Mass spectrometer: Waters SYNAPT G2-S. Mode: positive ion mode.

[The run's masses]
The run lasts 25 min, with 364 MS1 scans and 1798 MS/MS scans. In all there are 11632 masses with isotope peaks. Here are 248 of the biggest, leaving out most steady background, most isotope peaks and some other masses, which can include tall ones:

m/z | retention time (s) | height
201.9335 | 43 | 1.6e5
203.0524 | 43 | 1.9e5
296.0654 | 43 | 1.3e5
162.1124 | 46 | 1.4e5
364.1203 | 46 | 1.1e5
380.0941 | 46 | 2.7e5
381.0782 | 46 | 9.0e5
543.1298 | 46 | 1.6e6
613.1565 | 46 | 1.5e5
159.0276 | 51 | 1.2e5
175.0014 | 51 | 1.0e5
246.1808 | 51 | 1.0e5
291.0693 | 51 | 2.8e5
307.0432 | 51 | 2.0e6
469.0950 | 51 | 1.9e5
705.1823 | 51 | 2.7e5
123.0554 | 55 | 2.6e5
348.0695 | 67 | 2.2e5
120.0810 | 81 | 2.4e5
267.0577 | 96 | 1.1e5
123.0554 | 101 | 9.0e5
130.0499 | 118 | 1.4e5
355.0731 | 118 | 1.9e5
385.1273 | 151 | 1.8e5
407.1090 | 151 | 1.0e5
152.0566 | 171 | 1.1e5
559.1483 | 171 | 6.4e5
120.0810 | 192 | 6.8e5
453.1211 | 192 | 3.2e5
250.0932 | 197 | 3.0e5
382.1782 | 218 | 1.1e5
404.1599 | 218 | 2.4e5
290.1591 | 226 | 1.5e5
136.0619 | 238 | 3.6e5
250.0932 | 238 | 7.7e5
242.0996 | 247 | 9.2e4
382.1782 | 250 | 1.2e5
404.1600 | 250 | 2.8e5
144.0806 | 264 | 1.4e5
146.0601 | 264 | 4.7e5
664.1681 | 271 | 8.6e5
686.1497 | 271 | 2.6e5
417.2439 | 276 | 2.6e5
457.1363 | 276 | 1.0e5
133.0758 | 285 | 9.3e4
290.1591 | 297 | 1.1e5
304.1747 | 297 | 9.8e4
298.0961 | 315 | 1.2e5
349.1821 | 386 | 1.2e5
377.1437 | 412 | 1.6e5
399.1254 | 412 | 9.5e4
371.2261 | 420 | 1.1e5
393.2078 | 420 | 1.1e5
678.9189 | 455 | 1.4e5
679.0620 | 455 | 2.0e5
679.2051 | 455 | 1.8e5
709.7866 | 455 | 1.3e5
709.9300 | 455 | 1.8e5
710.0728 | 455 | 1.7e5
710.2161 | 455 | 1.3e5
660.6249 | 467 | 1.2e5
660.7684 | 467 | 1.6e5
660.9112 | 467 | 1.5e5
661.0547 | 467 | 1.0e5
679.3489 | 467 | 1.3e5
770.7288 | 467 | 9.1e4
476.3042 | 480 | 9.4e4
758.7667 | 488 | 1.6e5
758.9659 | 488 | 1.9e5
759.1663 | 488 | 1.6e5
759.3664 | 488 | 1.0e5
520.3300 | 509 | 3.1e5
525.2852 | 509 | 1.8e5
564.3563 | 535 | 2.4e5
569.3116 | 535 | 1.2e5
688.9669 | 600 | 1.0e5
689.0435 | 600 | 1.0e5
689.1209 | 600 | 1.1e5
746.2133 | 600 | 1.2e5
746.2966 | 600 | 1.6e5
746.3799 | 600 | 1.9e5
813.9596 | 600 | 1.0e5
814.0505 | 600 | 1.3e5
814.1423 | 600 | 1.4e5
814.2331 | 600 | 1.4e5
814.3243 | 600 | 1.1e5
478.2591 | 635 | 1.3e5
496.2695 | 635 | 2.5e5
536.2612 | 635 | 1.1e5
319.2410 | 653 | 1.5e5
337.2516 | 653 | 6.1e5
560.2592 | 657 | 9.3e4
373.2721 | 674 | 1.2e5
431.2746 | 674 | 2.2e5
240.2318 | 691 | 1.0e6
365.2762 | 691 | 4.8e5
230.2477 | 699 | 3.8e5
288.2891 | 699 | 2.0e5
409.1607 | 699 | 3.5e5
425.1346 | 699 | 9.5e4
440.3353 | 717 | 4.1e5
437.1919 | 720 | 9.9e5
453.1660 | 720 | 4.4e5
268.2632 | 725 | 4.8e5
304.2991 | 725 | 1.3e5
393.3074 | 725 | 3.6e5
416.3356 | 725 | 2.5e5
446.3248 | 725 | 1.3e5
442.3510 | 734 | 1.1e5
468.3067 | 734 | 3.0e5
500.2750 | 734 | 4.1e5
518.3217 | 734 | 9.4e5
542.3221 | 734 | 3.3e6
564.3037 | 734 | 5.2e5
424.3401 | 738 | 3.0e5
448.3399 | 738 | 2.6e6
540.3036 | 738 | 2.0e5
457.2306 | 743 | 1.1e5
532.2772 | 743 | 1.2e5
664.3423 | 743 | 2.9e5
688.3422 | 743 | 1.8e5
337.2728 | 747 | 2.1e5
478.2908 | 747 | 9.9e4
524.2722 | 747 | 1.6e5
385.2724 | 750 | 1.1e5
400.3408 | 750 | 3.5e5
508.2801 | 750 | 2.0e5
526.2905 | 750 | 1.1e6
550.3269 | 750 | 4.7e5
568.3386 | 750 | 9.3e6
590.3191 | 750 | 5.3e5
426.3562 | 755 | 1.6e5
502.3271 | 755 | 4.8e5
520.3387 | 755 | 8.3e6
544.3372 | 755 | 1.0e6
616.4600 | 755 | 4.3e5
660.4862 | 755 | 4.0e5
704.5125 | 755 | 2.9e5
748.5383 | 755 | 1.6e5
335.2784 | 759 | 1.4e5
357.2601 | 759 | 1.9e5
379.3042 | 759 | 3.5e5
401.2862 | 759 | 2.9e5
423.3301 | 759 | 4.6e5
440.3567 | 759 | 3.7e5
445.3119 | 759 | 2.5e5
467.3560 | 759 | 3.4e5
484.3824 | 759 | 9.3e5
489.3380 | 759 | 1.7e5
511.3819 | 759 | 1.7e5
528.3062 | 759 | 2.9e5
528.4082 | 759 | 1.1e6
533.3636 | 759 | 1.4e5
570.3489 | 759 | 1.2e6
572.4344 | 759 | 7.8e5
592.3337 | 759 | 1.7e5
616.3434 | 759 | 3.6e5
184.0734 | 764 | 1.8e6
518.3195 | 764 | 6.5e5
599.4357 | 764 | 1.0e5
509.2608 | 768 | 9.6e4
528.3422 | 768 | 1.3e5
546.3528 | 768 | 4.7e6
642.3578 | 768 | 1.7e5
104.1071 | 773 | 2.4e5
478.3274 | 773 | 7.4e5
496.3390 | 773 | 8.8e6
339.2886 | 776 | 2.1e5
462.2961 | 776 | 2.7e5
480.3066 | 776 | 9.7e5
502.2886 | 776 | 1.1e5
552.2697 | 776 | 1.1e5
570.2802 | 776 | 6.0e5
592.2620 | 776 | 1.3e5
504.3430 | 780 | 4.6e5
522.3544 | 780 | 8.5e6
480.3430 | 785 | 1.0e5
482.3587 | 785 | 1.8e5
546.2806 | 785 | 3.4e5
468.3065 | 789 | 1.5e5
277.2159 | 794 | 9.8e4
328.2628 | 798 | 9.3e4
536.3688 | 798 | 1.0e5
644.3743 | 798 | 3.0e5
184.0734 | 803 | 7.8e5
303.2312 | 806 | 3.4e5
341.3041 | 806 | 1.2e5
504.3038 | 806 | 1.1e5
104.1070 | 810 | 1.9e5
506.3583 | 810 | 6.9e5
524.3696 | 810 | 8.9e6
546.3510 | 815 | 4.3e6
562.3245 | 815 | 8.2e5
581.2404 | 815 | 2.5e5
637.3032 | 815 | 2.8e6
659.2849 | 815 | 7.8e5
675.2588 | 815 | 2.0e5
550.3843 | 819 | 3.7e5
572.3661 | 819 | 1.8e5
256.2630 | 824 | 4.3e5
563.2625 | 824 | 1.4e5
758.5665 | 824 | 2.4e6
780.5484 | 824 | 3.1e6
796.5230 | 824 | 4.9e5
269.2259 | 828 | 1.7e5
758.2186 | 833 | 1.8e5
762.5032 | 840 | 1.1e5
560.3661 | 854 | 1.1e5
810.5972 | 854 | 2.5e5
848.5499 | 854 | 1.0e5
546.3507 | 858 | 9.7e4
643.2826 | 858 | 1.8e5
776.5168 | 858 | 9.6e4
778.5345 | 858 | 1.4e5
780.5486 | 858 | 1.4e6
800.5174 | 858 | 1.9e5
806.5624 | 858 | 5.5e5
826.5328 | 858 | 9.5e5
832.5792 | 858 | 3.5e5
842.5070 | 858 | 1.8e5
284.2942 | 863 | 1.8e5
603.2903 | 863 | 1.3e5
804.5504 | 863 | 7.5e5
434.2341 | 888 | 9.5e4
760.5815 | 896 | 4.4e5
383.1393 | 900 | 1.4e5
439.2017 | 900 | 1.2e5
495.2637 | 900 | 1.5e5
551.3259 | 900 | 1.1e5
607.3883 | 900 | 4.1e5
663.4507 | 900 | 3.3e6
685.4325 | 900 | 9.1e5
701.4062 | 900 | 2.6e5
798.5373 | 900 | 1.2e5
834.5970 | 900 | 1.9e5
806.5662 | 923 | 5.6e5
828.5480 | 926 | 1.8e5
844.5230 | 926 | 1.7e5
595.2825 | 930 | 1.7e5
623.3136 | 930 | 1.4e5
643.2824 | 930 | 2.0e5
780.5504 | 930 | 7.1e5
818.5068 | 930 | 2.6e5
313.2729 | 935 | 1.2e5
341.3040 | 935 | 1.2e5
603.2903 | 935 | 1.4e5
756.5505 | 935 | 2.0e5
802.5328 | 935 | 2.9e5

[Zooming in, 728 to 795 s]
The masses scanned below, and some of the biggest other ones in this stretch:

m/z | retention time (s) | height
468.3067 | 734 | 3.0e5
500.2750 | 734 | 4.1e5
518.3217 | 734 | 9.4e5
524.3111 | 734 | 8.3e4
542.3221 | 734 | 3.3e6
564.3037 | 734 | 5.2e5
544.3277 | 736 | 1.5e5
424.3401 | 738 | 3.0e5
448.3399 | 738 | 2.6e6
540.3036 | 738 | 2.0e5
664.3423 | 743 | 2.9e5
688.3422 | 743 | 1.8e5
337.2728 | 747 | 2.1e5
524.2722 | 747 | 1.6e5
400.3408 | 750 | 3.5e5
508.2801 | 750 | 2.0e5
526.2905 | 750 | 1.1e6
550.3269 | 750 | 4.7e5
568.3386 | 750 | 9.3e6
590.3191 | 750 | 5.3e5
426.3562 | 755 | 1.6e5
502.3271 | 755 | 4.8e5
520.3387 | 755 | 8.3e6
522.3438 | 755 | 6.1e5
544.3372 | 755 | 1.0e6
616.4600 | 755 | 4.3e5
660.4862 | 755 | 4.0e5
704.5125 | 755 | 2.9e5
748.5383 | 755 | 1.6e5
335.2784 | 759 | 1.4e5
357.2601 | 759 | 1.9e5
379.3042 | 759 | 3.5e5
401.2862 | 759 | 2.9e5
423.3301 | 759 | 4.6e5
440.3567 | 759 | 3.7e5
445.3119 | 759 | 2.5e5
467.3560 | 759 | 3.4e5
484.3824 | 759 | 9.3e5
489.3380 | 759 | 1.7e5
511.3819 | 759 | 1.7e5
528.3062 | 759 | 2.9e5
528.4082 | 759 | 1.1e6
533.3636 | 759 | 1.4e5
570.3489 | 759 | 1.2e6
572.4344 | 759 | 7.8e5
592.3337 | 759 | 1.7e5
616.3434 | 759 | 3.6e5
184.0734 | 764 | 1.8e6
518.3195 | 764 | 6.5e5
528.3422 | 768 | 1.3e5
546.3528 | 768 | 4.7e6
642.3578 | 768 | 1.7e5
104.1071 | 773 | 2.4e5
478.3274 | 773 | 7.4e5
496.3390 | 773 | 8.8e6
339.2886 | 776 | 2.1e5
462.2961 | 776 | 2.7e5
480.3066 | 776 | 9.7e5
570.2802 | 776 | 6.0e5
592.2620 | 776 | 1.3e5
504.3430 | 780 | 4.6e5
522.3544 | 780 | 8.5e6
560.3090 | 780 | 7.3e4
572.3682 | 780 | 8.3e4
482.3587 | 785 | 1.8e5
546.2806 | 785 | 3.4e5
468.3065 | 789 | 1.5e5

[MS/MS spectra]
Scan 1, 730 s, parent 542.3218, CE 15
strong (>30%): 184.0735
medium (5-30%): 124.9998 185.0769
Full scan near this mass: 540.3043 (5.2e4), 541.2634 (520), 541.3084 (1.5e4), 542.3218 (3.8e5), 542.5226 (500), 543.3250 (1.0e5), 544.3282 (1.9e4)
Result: Probably LPC 20:5, C28H48NO7P, as [M+H]+.
Annotated peaks:
- 184.0735 C5H15NO4P+
- 124.9998 C2H6O4P+

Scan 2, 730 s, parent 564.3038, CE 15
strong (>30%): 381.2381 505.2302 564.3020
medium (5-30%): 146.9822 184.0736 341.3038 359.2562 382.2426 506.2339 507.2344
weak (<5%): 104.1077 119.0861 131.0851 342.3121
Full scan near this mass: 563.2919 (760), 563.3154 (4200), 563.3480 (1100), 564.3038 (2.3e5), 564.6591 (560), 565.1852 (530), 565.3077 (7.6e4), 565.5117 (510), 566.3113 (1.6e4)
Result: Elutes with scan 1, and together they fit one molecule, C28H48NO7P, as [M+H]+ there and [M+Na]+ here. The ion is then C28H48NNaO7P+.
Annotated peaks:
- 564.3020 C28H48NNaO7P+ precursor
- 505.2302 C25H39NaO7P+ (loss of C3H9N)
- 341.3038 C21H41O3+
- 146.9822 C2H5NaO4P+

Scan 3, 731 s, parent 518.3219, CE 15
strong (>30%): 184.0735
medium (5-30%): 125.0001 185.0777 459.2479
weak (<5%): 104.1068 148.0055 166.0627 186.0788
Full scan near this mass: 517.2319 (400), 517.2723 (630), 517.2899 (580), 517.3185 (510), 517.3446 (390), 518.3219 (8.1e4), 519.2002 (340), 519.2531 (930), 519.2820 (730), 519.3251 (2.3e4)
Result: Probably LPC 18:3, C26H48NO7P, as [M+H]+.
Annotated peaks:
- 459.2479 C23H40O7P+ (loss of C3H9N)
- 184.0735 C5H15NO4P+
- 125.0001 C2H6O4P+

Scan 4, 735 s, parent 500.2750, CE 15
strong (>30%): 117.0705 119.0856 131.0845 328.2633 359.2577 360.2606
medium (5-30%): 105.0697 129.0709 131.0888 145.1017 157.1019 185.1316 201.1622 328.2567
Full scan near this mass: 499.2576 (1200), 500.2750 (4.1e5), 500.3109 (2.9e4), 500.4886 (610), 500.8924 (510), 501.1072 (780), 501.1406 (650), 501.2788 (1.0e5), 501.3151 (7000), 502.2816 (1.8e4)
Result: Ion formula C25H43NO7P+; adduct and structure open. Likely class: Glycerophospholipids.
Annotated peaks:
- 359.2577 C23H35O3+
- 328.2633 C22H34NO+
- 201.1622 C15H21+
- 185.1316 C14H17+
- 157.1019 C12H13+
- 145.1017 C11H13+
- 131.0845 C10H11+
- 129.0709 C10H9+
- 119.0856 C9H11+
- 117.0705 C9H9+
- 105.0697 C8H9+

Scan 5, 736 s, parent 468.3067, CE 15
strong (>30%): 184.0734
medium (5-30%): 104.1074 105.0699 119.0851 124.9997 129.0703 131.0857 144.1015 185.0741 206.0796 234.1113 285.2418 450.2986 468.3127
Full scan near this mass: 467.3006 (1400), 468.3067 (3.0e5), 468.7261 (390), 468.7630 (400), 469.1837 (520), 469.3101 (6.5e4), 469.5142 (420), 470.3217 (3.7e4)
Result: Lipid: LPC 14:0 (C22H46NO7P, [M+H]+). The spectrum gives chain length, not branching or attachment site.
Annotated peaks:
- 468.3127 C22H47NO7P+ precursor
- 450.2986 C22H45NO6P+ (loss of H2O)
- 285.2418 C17H33O3+
- 234.1113 C13H16NO3+
- 206.0796 C11H12NO3+
- 184.0734 C5H15NO4P+
- 144.1015 C7H14NO2+
- 131.0857 C10H11+
- 129.0703 C10H9+
- 124.9997 C2H6O4P+
- 119.0851 C9H11+
- 105.0699 C8H9+
- 104.1074 C5H14NO+

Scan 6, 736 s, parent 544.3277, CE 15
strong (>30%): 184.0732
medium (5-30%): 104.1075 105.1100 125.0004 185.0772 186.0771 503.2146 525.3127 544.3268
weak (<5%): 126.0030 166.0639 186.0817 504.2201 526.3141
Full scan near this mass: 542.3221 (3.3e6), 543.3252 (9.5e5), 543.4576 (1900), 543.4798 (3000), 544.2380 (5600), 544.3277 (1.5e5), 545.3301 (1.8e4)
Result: Tentatively the lipid LPC 20:5 (C28H48NO7P, [M+H]+). What was isolated is the M+2 isotope of that ion.

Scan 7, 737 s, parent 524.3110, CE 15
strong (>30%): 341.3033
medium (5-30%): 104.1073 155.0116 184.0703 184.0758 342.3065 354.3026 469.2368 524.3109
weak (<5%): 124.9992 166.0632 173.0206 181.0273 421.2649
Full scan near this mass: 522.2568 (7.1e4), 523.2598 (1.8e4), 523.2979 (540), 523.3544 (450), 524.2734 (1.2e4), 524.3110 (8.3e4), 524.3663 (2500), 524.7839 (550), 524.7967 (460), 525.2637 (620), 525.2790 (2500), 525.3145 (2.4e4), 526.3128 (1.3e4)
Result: Ion formula probably C28H47NO6P+. Another ion of the same compound would help confirm this.
Annotated peaks:
- 524.3109 C28H47NO6P+ precursor
- 354.3026 C21H40NO3+
- 341.3033 C21H41O3+
- 184.0758 C12H10NO+
- 104.1073 C5H14NO+

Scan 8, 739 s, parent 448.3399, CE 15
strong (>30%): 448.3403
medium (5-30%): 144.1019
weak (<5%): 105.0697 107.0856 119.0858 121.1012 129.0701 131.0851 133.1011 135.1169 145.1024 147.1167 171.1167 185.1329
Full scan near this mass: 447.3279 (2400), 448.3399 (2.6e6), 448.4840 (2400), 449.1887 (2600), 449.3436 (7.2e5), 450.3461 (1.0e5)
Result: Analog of FA 20:4 amide of gamma-aminobutyric acid; mass difference +58.0419, +C3H6O. Formula C27H45NO4, [M+H]+. The formula is firmer than the structure.
Annotated peaks:
- 448.3403 C27H46NO4+ precursor
- 185.1329 C14H17+
- 171.1167 C13H15+
- 147.1167 C11H15+
- 144.1019 C7H14NO2+
- 135.1169 C10H15+
- 133.1011 C10H13+
- 131.0851 C10H11+
- 129.0701 C10H9+
- 121.1012 C9H13+
- 119.0858 C9H11+
- 107.0856 C8H11+
- 105.0697 C8H9+

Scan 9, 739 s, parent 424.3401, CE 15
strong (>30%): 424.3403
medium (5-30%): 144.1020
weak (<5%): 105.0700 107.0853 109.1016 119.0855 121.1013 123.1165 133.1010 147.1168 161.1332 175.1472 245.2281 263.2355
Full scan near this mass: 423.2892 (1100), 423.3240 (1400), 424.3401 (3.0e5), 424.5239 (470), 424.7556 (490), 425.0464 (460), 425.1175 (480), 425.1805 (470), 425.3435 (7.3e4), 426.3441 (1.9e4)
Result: Ion formula C25H46NO4+; adduct and structure open. Likely class: Fatty Acyls.
Annotated peaks:
- 424.3403 C25H46NO4+ precursor
- 263.2355 C18H31O+
- 245.2281 C18H29+
- 175.1472 C13H19+
- 161.1332 C12H17+
- 147.1168 C11H15+
- 144.1020 C7H14NO2+
- 133.1010 C10H13+
- 123.1165 C9H15+
- 121.1013 C9H13+
- 119.0855 C9H11+
- 109.1016 C8H13+
- 107.0853 C8H11+
- 105.0700 C8H9+

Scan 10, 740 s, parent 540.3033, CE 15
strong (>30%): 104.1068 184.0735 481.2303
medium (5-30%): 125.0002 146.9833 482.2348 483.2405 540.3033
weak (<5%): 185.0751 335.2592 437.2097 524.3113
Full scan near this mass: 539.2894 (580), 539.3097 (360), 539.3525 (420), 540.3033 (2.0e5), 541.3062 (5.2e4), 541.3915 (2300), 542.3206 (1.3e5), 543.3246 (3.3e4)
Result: Appears at about the same time as scan 3, and the two masses fit one molecule, C26H48NO7P, as [M+H]+ there and [M+Na]+ here. [M+Na]+ of LPC 18:3, C26H48NO7P.
Annotated peaks:
- 540.3033 C26H48NNaO7P+ precursor
- 481.2303 C23H39NaO7P+ (loss of C3H9N)
- 146.9833 C4H4O4P+
- 104.1068 C5H14NO+

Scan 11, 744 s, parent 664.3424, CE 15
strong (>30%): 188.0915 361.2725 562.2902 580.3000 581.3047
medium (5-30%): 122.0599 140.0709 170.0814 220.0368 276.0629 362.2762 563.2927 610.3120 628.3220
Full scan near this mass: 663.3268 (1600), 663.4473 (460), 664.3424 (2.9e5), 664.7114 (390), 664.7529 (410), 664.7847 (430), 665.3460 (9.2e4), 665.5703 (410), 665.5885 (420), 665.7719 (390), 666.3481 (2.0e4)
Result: Ion C31H55NO12P+, likely [M+H]+ of C31H54NO12P; structure open.
Possible structures for C31H54NO12P [M+H]+ (probability):
- CCCCCC=CCC=CCC=CCC=CCCCC(=O)OC(CO)COP(=O)(O)OCCNCC1(O)OCC(O)C(O)C1O (in silico) 13%
- CCCCCC=CCC=CCC=CCC=CCCCC(=O)OCC(O)COP(=O)(O)OCCNCC1(O)OCC(O)C(O)C1O (in silico) 6%
- other 81%
Annotated peaks:
- 628.3220 C31H51NO10P+ (loss of 2 H2O)
- 610.3120 C31H49NO9P+ (loss of 3 H2O)
- 361.2725 C23H37O3+
- 276.0629 C10H15NO6P+
- 220.0368 C7H11NO5P+
- 188.0915 C8H14NO4+
- 170.0814 C8H12NO3+
- 140.0709 C7H10NO2+
- 122.0599 C7H8NO+

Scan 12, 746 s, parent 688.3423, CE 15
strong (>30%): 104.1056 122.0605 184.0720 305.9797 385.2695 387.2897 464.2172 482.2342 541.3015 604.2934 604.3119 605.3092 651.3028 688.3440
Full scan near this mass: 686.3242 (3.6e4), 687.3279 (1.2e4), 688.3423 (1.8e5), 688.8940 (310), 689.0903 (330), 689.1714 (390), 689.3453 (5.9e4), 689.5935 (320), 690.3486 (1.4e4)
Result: [M+H]+ of C33H54NO12P; a weak lead is CCC=CCC=CCC=CCC=CCC=CCC=CCCC(=O)OC(CO)COP(=O)(O)OCCNCC1(O)OCC(O)C(O)C1O or something close to it. A better scan would help confirm this.
Possible structures for C33H54NO12P [M+H]+ (probability):
- CCC=CCC=CCC=CCC=CCC=CCC=CCCC(=O)OC(CO)COP(=O)(O)OCCNCC1(O)OCC(O)C(O)C1O 27%
- CCC=CCC=CCC=CCC=CCC=CCC=CCCC(=O)OCC(O)COP(=O)(O)OCCNCC1(O)OCC(O)C(O)C1O 24%
- other 49%
Annotated peaks:
- 688.3440 C33H55NO12P+ precursor
- 605.3092 C29H50O11P+ (loss of C4H5NO)
- 387.2897 C25H39O3+
- 385.2695 C18H42O6P+
- 184.0720 C5H15NO4P+
- 122.0605 C7H8NO+

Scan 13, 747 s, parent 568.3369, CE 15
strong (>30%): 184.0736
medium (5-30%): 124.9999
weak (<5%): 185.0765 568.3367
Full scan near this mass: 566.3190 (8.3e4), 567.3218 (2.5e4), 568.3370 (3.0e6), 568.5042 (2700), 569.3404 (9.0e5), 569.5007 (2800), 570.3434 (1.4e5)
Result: Probably LPC 22:6, C30H50NO7P, as [M+H]+.
Annotated peaks:
- 568.3367 C30H51NO7P+ precursor
- 184.0736 C5H15NO4P+
- 124.9999 C2H6O4P+

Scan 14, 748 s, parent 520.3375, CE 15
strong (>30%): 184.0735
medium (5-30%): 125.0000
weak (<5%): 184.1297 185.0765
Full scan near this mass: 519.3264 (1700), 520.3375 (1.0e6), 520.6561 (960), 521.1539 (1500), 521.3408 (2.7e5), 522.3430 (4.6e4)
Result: Ion C26H51NO7P+, likely [M+H]+ of C26H50NO7P; structure open. Likely class: Glycerophospholipids.
Annotated peaks:
- 184.0735 C5H15NO4P+
- 125.0000 C2H6O4P+

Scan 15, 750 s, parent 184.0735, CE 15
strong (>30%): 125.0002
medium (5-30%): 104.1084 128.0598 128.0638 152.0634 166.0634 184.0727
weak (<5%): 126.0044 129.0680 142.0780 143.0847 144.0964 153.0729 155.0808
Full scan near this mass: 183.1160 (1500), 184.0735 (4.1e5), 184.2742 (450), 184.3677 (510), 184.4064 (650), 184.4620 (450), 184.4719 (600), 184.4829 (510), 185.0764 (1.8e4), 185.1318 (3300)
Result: Ion formula probably C5H15NO4P+. A better scan would help confirm this.
Annotated peaks:
- 184.0727 C5H15NO4P+ precursor
- 166.0634 C5H13NO3P+ (loss of H2O)
- 125.0002 C2H6O4P+ (loss of C3H9N)

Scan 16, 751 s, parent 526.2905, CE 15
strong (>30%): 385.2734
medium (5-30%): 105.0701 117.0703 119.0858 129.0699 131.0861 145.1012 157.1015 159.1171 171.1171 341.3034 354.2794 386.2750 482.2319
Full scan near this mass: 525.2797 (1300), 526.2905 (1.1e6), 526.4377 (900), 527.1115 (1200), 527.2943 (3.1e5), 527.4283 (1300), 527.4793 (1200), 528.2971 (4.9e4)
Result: Lipid: LPE 22:6 (C27H44NO7P, [M+H]+). The chain is known only by its carbons and double bonds.
Annotated peaks:
- 482.2319 C24H37NO7P+ (loss of C3H8)
- 385.2734 C25H37O3+
- 341.3034 C21H41O3+
- 171.1171 C13H15+
- 159.1171 C12H15+
- 157.1015 C12H13+
- 145.1012 C11H13+
- 131.0861 C10H11+
- 129.0699 C10H9+
- 119.0858 C9H11+
- 117.0703 C9H9+
- 105.0701 C8H9+

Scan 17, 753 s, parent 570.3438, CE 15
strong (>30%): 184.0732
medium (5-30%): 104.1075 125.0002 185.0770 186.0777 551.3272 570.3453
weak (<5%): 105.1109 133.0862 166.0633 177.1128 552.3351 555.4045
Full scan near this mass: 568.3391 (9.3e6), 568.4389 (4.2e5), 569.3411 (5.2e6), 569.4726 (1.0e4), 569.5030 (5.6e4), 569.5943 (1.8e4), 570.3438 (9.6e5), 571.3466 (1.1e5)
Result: Tentatively the lipid LPC 22:6 (C30H50NO7P, [M+H]+). What was isolated is the M+2 isotope of that ion.

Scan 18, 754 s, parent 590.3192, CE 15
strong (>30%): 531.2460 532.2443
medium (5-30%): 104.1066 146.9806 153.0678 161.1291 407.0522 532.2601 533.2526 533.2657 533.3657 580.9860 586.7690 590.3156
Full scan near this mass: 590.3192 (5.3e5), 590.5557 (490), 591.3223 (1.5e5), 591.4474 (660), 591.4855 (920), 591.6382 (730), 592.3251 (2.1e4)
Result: Elutes with scan 13, and the two masses fit one molecule, C30H50NO7P, as [M+H]+ there and [M+Na]+ here. Tentatively the lipid LPC 22:6 (C30H50NO7P, [M+Na]+).
Annotated peaks:
- 590.3156 C30H50NNaO7P+ precursor
- 533.2657 C27H43NaO7P+ (loss of C3H7N)
- 532.2443 C26H40NNaO7P+ (loss of C4H10)
- 531.2460 C27H41NaO7P+ (loss of C3H9N)
- 146.9806 C2H5NaO4P+
- 104.1066 C5H14NO+

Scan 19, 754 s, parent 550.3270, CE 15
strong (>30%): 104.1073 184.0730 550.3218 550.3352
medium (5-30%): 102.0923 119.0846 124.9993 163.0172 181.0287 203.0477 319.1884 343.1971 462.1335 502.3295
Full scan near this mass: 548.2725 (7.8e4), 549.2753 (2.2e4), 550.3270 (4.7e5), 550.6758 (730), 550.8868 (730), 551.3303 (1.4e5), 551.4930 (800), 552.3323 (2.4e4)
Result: Tentatively the lipid LPC 22:6 (C30H50NO7P, [M+H-H2O]+).
Annotated peaks:
- 550.3352 C30H49NO6P+ precursor
- 184.0730 C5H15NO4P+
- 124.9993 C2H6O4P+
- 119.0846 C9H11+
- 104.1073 C5H14NO+
- 102.0923 C5H12NO+

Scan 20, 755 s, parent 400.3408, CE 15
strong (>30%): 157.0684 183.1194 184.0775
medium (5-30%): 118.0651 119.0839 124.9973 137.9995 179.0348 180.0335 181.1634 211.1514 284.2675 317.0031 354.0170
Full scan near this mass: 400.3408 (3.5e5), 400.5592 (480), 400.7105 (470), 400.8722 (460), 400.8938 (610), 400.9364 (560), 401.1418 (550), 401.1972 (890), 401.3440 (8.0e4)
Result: Ion formula probably C23H46NO4+. Much of the strong signal is not assigned to this ion.

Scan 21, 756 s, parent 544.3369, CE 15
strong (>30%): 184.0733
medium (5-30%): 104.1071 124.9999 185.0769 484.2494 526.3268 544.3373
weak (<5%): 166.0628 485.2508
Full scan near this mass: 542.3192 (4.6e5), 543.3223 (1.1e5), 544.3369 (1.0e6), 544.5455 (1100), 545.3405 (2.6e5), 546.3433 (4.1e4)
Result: lysophosphatidylcholine; LPC 20:4; C28H50NO7P; [M+H]+. Double-bond position and branching are not determined.
Annotated peaks:
- 544.3373 C28H51NO7P+ precursor
- 526.3268 C28H49NO6P+ (loss of H2O)
- 184.0733 C5H15NO4P+
- 124.9999 C2H6O4P+
- 104.1071 C5H14NO+

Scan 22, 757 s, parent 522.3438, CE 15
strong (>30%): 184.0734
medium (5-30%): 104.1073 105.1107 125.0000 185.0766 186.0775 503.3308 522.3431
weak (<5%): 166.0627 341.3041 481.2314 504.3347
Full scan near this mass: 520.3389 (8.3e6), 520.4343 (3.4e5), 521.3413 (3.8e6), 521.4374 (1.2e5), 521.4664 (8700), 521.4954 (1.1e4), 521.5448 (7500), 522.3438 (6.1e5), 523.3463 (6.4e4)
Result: Probably LPC 18:2, C26H50NO7P, as [M+H]+. What was isolated is the M+2 isotope of that ion.

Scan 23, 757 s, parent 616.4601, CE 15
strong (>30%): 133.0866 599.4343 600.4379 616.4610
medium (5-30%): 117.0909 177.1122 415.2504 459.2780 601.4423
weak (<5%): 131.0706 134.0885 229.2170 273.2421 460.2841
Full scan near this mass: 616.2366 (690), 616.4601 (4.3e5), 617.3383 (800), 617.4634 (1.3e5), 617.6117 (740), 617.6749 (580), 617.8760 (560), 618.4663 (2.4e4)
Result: [M+NH4]+ of C30H62O11; a weak lead is CCCCCCCCCCOCCOCCOCCOCCOCCOCCOCCOCCOCCOCCO or something close to it. Likely class: Organooxygen compounds.
Possible structures for C30H62O11 [M+NH4]+ (probability):
- CCCCCCCCCCOCCOCCOCCOCCOCCOCCOCCOCCOCCOCCO 32%
- other 68%
Annotated peaks:
- 616.4610 C30H66NO11+ precursor
- 599.4343 C30H63O11+ (loss of NH3)
- 459.2780 C20H43O11+
- 229.2170 C14H29O2+
- 177.1122 C8H17O4+
- 133.0866 C6H13O3+
- 117.0909 C6H13O2+

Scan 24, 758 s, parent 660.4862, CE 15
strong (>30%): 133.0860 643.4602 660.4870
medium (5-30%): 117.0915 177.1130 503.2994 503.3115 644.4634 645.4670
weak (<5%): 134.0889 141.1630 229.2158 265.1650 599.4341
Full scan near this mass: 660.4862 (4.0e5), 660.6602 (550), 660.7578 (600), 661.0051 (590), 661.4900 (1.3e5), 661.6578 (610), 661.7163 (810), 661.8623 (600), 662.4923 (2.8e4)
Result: [M+NH4]+ of C32H66O12; a weak lead is CCCCCCCCCCOCCOCCOCCOCCOCCOCCOCCOCCOCCOCCOCCO or something close to it. Likely class: Organooxygen compounds.
Possible structures for C32H66O12 [M+NH4]+ (probability):
- CCCCCCCCCCOCCOCCOCCOCCOCCOCCOCCOCCOCCOCCOCCO 33%
- CC(C)CCCCCCCOCCOCCOCCOCCOCCOCCOCCOCCOCCOCCOCCO 4%
- other 63%
Annotated peaks:
- 660.4870 C32H70NO12+ precursor
- 643.4602 C32H67O12+ (loss of NH3)
- 599.4341 C30H63O11+ (loss of C2H7NO)
- 265.1650 C12H25O6+
- 229.2158 C14H29O2+
- 177.1130 C8H17O4+
- 141.1630 C10H21+
- 133.0860 C6H13O3+
- 117.0915 C6H13O2+

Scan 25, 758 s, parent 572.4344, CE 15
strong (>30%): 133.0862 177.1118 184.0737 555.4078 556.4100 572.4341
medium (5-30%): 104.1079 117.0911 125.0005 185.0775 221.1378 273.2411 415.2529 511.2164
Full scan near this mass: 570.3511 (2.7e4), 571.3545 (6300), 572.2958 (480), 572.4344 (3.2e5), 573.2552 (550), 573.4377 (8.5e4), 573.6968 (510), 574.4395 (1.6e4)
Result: Precursor loses NH3 to 555.4078. Low-mass fragments fit 104.1079 C5H14NO+. No confident formula. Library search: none.

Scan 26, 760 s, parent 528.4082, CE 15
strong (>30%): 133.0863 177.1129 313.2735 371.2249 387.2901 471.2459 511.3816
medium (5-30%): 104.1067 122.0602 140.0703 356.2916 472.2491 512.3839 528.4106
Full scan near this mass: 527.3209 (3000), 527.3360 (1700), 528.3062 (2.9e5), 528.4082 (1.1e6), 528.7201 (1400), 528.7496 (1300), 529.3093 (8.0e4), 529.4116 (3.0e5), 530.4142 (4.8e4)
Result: Ion C26H58NO9+, likely [M+NH4]+ of C26H54O9; structure open.
Possible structures for C26H54O9 [M+NH4]+ (probability):
- CCCCCCCCCCOCCOCCOCCOCCOCCOCCOCCOCCO 45%
- CC(C)CCCCCCCOCCOCCOCCOCCOCCOCCOCCOCCO 3%
- other 52%
Annotated peaks:
- 528.4106 C26H58NO9+ precursor
- 511.3816 C26H55O9+ (loss of NH3)
- 371.2249 C16H35O9+
- 177.1129 C8H17O4+
- 133.0863 C6H13O3+

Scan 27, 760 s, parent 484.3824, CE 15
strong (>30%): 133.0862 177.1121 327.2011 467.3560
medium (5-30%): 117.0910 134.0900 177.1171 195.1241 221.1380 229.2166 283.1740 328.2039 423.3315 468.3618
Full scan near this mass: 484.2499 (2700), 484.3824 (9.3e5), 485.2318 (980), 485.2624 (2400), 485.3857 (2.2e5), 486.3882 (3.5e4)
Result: [M+NH4]+ of C24H50O8; a weak lead is CCCCCCCCCCOCCOCCOCCOCCOCCOCCOCCO or something close to it. Likely class: Organooxygen compounds.
Annotated peaks:
- 467.3560 C24H51O8+ (loss of NH3)
- 423.3315 C22H47O7+ (loss of C2H7NO)
- 327.2011 C14H31O8+
- 283.1740 C12H27O7+
- 229.2166 C14H29O2+
- 221.1380 C10H21O5+
- 195.1241 C8H19O5+
- 177.1121 C8H17O4+
- 133.0862 C6H13O3+
- 117.0910 C6H13O2+

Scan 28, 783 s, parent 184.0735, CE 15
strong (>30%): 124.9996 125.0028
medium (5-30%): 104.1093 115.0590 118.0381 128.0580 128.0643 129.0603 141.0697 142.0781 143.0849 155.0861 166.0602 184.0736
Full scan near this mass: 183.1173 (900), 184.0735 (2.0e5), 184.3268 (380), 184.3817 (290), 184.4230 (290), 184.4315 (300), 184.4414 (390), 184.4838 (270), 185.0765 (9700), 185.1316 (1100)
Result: Ion formula C5H15NO4P+; adduct and structure open. A better scan would help confirm this.

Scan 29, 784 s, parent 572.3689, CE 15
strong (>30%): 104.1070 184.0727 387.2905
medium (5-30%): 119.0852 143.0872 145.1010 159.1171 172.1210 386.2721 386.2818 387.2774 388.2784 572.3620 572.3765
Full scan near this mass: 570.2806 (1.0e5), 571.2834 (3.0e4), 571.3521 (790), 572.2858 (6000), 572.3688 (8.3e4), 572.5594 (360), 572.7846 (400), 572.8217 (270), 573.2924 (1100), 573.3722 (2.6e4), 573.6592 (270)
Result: [M+H]+ of LPC 22:4, C30H54NO7P (rule-based lipid annotation). The chain is known only by its carbons and double bonds.
Annotated peaks:
- 572.3765 C30H55NO7P+ precursor
- 387.2905 C25H39O3+
- 386.2818 C21H41NO3P+
- 184.0727 C5H15NO4P+
- 159.1171 C12H15+
- 145.1010 C11H13+
- 119.0852 C9H11+
- 104.1070 C5H14NO+

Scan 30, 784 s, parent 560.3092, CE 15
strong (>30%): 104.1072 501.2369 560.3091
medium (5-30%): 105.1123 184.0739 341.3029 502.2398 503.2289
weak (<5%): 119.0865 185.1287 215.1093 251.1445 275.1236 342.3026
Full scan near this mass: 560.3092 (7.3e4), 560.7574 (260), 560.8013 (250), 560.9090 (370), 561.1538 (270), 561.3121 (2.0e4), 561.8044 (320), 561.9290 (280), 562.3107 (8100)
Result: Probably LPC 18:1, C26H52NO7P, as [M+K]+.
Annotated peaks:
- 560.3091 C26H52KNO7P+ precursor
- 501.2369 C23H43KO7P+ (loss of C3H9N)
- 342.3026 C20H40NO3+
- 341.3029 C21H41O3+
- 104.1072 C5H14NO+

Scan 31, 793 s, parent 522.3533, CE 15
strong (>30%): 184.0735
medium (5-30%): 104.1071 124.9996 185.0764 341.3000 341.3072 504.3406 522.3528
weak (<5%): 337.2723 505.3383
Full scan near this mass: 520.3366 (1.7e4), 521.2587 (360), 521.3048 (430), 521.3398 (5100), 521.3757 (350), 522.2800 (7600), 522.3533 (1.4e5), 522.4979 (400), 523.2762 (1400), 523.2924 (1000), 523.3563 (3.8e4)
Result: Appears at about the same time as scan 30, and the two masses fit one molecule, C26H52NO7P, as [M+K]+ there and [M+H]+ here. Lipid: LPC 18:1 (C26H52NO7P, [M+H]+).
Annotated peaks:
- 522.3528 C26H53NO7P+ precursor
- 337.2723 C21H37O3+
- 184.0735 C5H15NO4P+
- 124.9996 C2H6O4P+
- 104.1071 C5H14NO+

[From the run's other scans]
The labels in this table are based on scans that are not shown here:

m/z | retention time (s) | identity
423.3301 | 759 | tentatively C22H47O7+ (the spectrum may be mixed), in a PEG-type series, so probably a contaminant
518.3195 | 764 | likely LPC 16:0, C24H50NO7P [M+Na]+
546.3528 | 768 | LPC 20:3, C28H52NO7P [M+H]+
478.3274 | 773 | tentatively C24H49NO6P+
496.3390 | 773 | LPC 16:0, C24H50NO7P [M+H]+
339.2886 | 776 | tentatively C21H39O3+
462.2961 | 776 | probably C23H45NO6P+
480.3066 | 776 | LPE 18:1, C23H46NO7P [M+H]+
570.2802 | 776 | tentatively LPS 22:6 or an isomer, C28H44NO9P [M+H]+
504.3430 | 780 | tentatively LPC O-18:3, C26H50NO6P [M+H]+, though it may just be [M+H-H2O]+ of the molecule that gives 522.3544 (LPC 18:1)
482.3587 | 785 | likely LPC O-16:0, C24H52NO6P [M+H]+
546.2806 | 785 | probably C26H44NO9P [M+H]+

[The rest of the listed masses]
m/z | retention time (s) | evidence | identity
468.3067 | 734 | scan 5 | LPC 14:0, C22H46NO7P [M+H]+
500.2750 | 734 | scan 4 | C25H43NO7P+
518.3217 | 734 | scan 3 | likely LPC 18:3, C26H48NO7P [M+H]+
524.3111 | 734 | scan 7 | tentatively C28H47NO6P+
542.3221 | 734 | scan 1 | likely LPC 20:5, C28H48NO7P [M+H]+
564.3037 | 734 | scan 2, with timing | probably [M+Na]+ of the molecule that gives 542.3221 (likely LPC 20:5)
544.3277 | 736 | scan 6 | perhaps an isotope peak of C28H49NO7P+
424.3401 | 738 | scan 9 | C25H46NO4+
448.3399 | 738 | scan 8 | probably C27H45NO4 [M+H]+
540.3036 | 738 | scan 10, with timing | probably [M+Na]+ of the molecule that gives 518.3217 (likely LPC 18:3)
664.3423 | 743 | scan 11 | probably C31H54NO12P [M+H]+
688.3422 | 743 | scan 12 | tentatively CCC=CCC=CCC=CCC=CCC=CCC=CCCC(=O)OC(CO)COP(=O)(O)OCCNCC1(O)OCC(O)C(O)C1O or an isomer, C33H54NO12P [M+H]+
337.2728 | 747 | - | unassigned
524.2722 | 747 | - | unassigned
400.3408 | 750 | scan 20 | tentatively C23H46NO4+ (the spectrum may be mixed)
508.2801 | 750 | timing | probably [M+H-H2O]+ of the molecule that gives 526.2905 (LPE 22:6)
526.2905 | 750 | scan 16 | LPE 22:6, C27H44NO7P [M+H]+
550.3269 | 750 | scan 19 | tentatively LPC 22:6, C30H50NO7P [M+H-H2O]+
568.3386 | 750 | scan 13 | likely LPC 22:6, C30H50NO7P [M+H]+
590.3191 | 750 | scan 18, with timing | probably [M+Na]+ of the molecule that gives 568.3386 (likely LPC 22:6)
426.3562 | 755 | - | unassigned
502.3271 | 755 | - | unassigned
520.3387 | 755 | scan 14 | probably C26H50NO7P [M+H]+
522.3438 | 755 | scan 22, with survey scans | probably an isotope peak of 520.3387
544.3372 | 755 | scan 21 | LPC 20:4, C28H50NO7P [M+H]+
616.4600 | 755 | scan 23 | tentatively CCCCCCCCCCOCCOCCOCCOCCOCCOCCOCCOCCOCCOCCO or an isomer, C30H62O11 [M+NH4]+, usually a lab contaminant
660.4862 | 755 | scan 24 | tentatively CCCCCCCCCCOCCOCCOCCOCCOCCOCCOCCOCCOCCOCCOCCO or an isomer, C32H66O12 [M+NH4]+, usually a lab contaminant
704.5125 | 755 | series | probably an ethoxylated polymer, in a series 44.026 Da apart in neutral mass
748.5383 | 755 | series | probably an ethoxylated polymer, in a series 44.026 Da apart in neutral mass
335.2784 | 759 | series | probably an ethoxylated polymer, in a series 44.026 Da apart in neutral mass
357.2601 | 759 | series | probably an ethoxylated polymer, in a series 44.026 Da apart in neutral mass
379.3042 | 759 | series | probably an ethoxylated polymer, in a series 44.026 Da apart in neutral mass
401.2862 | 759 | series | probably an ethoxylated polymer, in a series 44.026 Da apart in neutral mass
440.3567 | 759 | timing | probably [M+NH4]+ of the molecule that gives 423.3301 (tentatively C22H46O7), in a PEG-type series, so probably a contaminant
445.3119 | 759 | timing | probably [M+Na]+ of the molecule that gives 423.3301 (tentatively C22H46O7), in a PEG-type series, so probably a contaminant
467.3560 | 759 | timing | probably [M+H]+ of the molecule that gives 484.3824 (tentatively CCCCCCCCCCOCCOCCOCCOCCOCCOCCOCCO or an isomer), usually a lab contaminant
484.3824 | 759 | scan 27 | tentatively CCCCCCCCCCOCCOCCOCCOCCOCCOCCOCCO or an isomer, C24H50O8 [M+NH4]+, usually a lab contaminant
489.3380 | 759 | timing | probably [M+Na]+ of the molecule that gives 484.3824 (tentatively CCCCCCCCCCOCCOCCOCCOCCOCCOCCOCCO or an isomer), usually a lab contaminant
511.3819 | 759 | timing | probably [M+H]+ of the molecule that gives 528.4082 (C26H54O9), in a PEG-type series, so probably a contaminant
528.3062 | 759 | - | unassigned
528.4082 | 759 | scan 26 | probably C26H54O9 [M+NH4]+, in a PEG-type series, so probably a contaminant
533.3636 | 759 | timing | probably [M+Na]+ of the molecule that gives 528.4082 (C26H54O9), in a PEG-type series, so probably a contaminant
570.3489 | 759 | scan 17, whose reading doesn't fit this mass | unassigned
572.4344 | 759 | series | probably an ethoxylated polymer, in a series 44.026 Da apart in neutral mass
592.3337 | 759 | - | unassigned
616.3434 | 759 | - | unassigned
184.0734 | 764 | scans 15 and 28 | tentatively C5H15NO4P+
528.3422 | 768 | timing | probably [M+H-H2O]+ of the molecule that gives 546.3528 (LPC 20:3)
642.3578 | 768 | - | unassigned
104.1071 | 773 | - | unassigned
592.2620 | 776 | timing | probably [M+Na]+ of the molecule that gives 570.2802 (tentatively LPS 22:6 or an isomer)
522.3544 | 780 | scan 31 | LPC 18:1, C26H52NO7P [M+H]+
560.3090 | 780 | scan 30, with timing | probably [M+K]+ of the molecule that gives 522.3544 (LPC 18:1)
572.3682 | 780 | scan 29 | LPC 22:4, C30H54NO7P [M+H]+
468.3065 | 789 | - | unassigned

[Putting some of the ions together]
- At 734 s, 2 masses probably come from one molecule, likely LPC 20:5 (C28H48NO7P): 542.3221 [M+H]+ and 564.3037 [M+Na]+.
- At 734 s, 2 masses probably come from one molecule, likely LPC 18:3 (C26H48NO7P): 518.3217 [M+H]+ and 540.3036 [M+Na]+.
- At 750 s, 2 masses probably come from one molecule, likely LPC 22:6 (C30H50NO7P): 568.3386 [M+H]+ and 590.3191 [M+Na]+.
- At 750 s, 2 masses probably come from one molecule, LPE 22:6 (C27H44NO7P): 526.2905 [M+H]+ and 508.2801 [M+H-H2O]+.
- At 759 s, 3 masses probably come from one molecule, tentatively CCCCCCCCCCOCCOCCOCCOCCOCCOCCOCCO or an isomer (C24H50O8), usually a lab contaminant: 484.3824 [M+NH4]+, 467.3560 [M+H]+ and 489.3380 [M+Na]+.
- At 759 s, 3 masses probably come from one molecule, C26H54O9, in a PEG-type series, so probably a contaminant: 528.4082 [M+NH4]+, 511.3819 [M+H]+ and 533.3636 [M+Na]+.
- At 759 s, 3 masses probably come from one molecule, C22H46O7, in a PEG-type series, so probably a contaminant: 423.3301 [M+H]+, 445.3119 [M+Na]+ and 440.3567 [M+NH4]+.
- At 768 s, 2 masses probably come from one molecule, LPC 20:3 (C28H52NO7P): 546.3528 [M+H]+ and 528.3422 [M+H-H2O]+.
- At 776 s, 2 masses probably come from one molecule, tentatively LPS 22:6 or an isomer (C28H44NO9P): 570.2802 [M+H]+ and 592.2620 [M+Na]+.
- At 780 s, 2 masses probably come from one molecule, LPC 18:1 (C26H52NO7P): 522.3544 [M+H]+ and 560.3090 [M+K]+.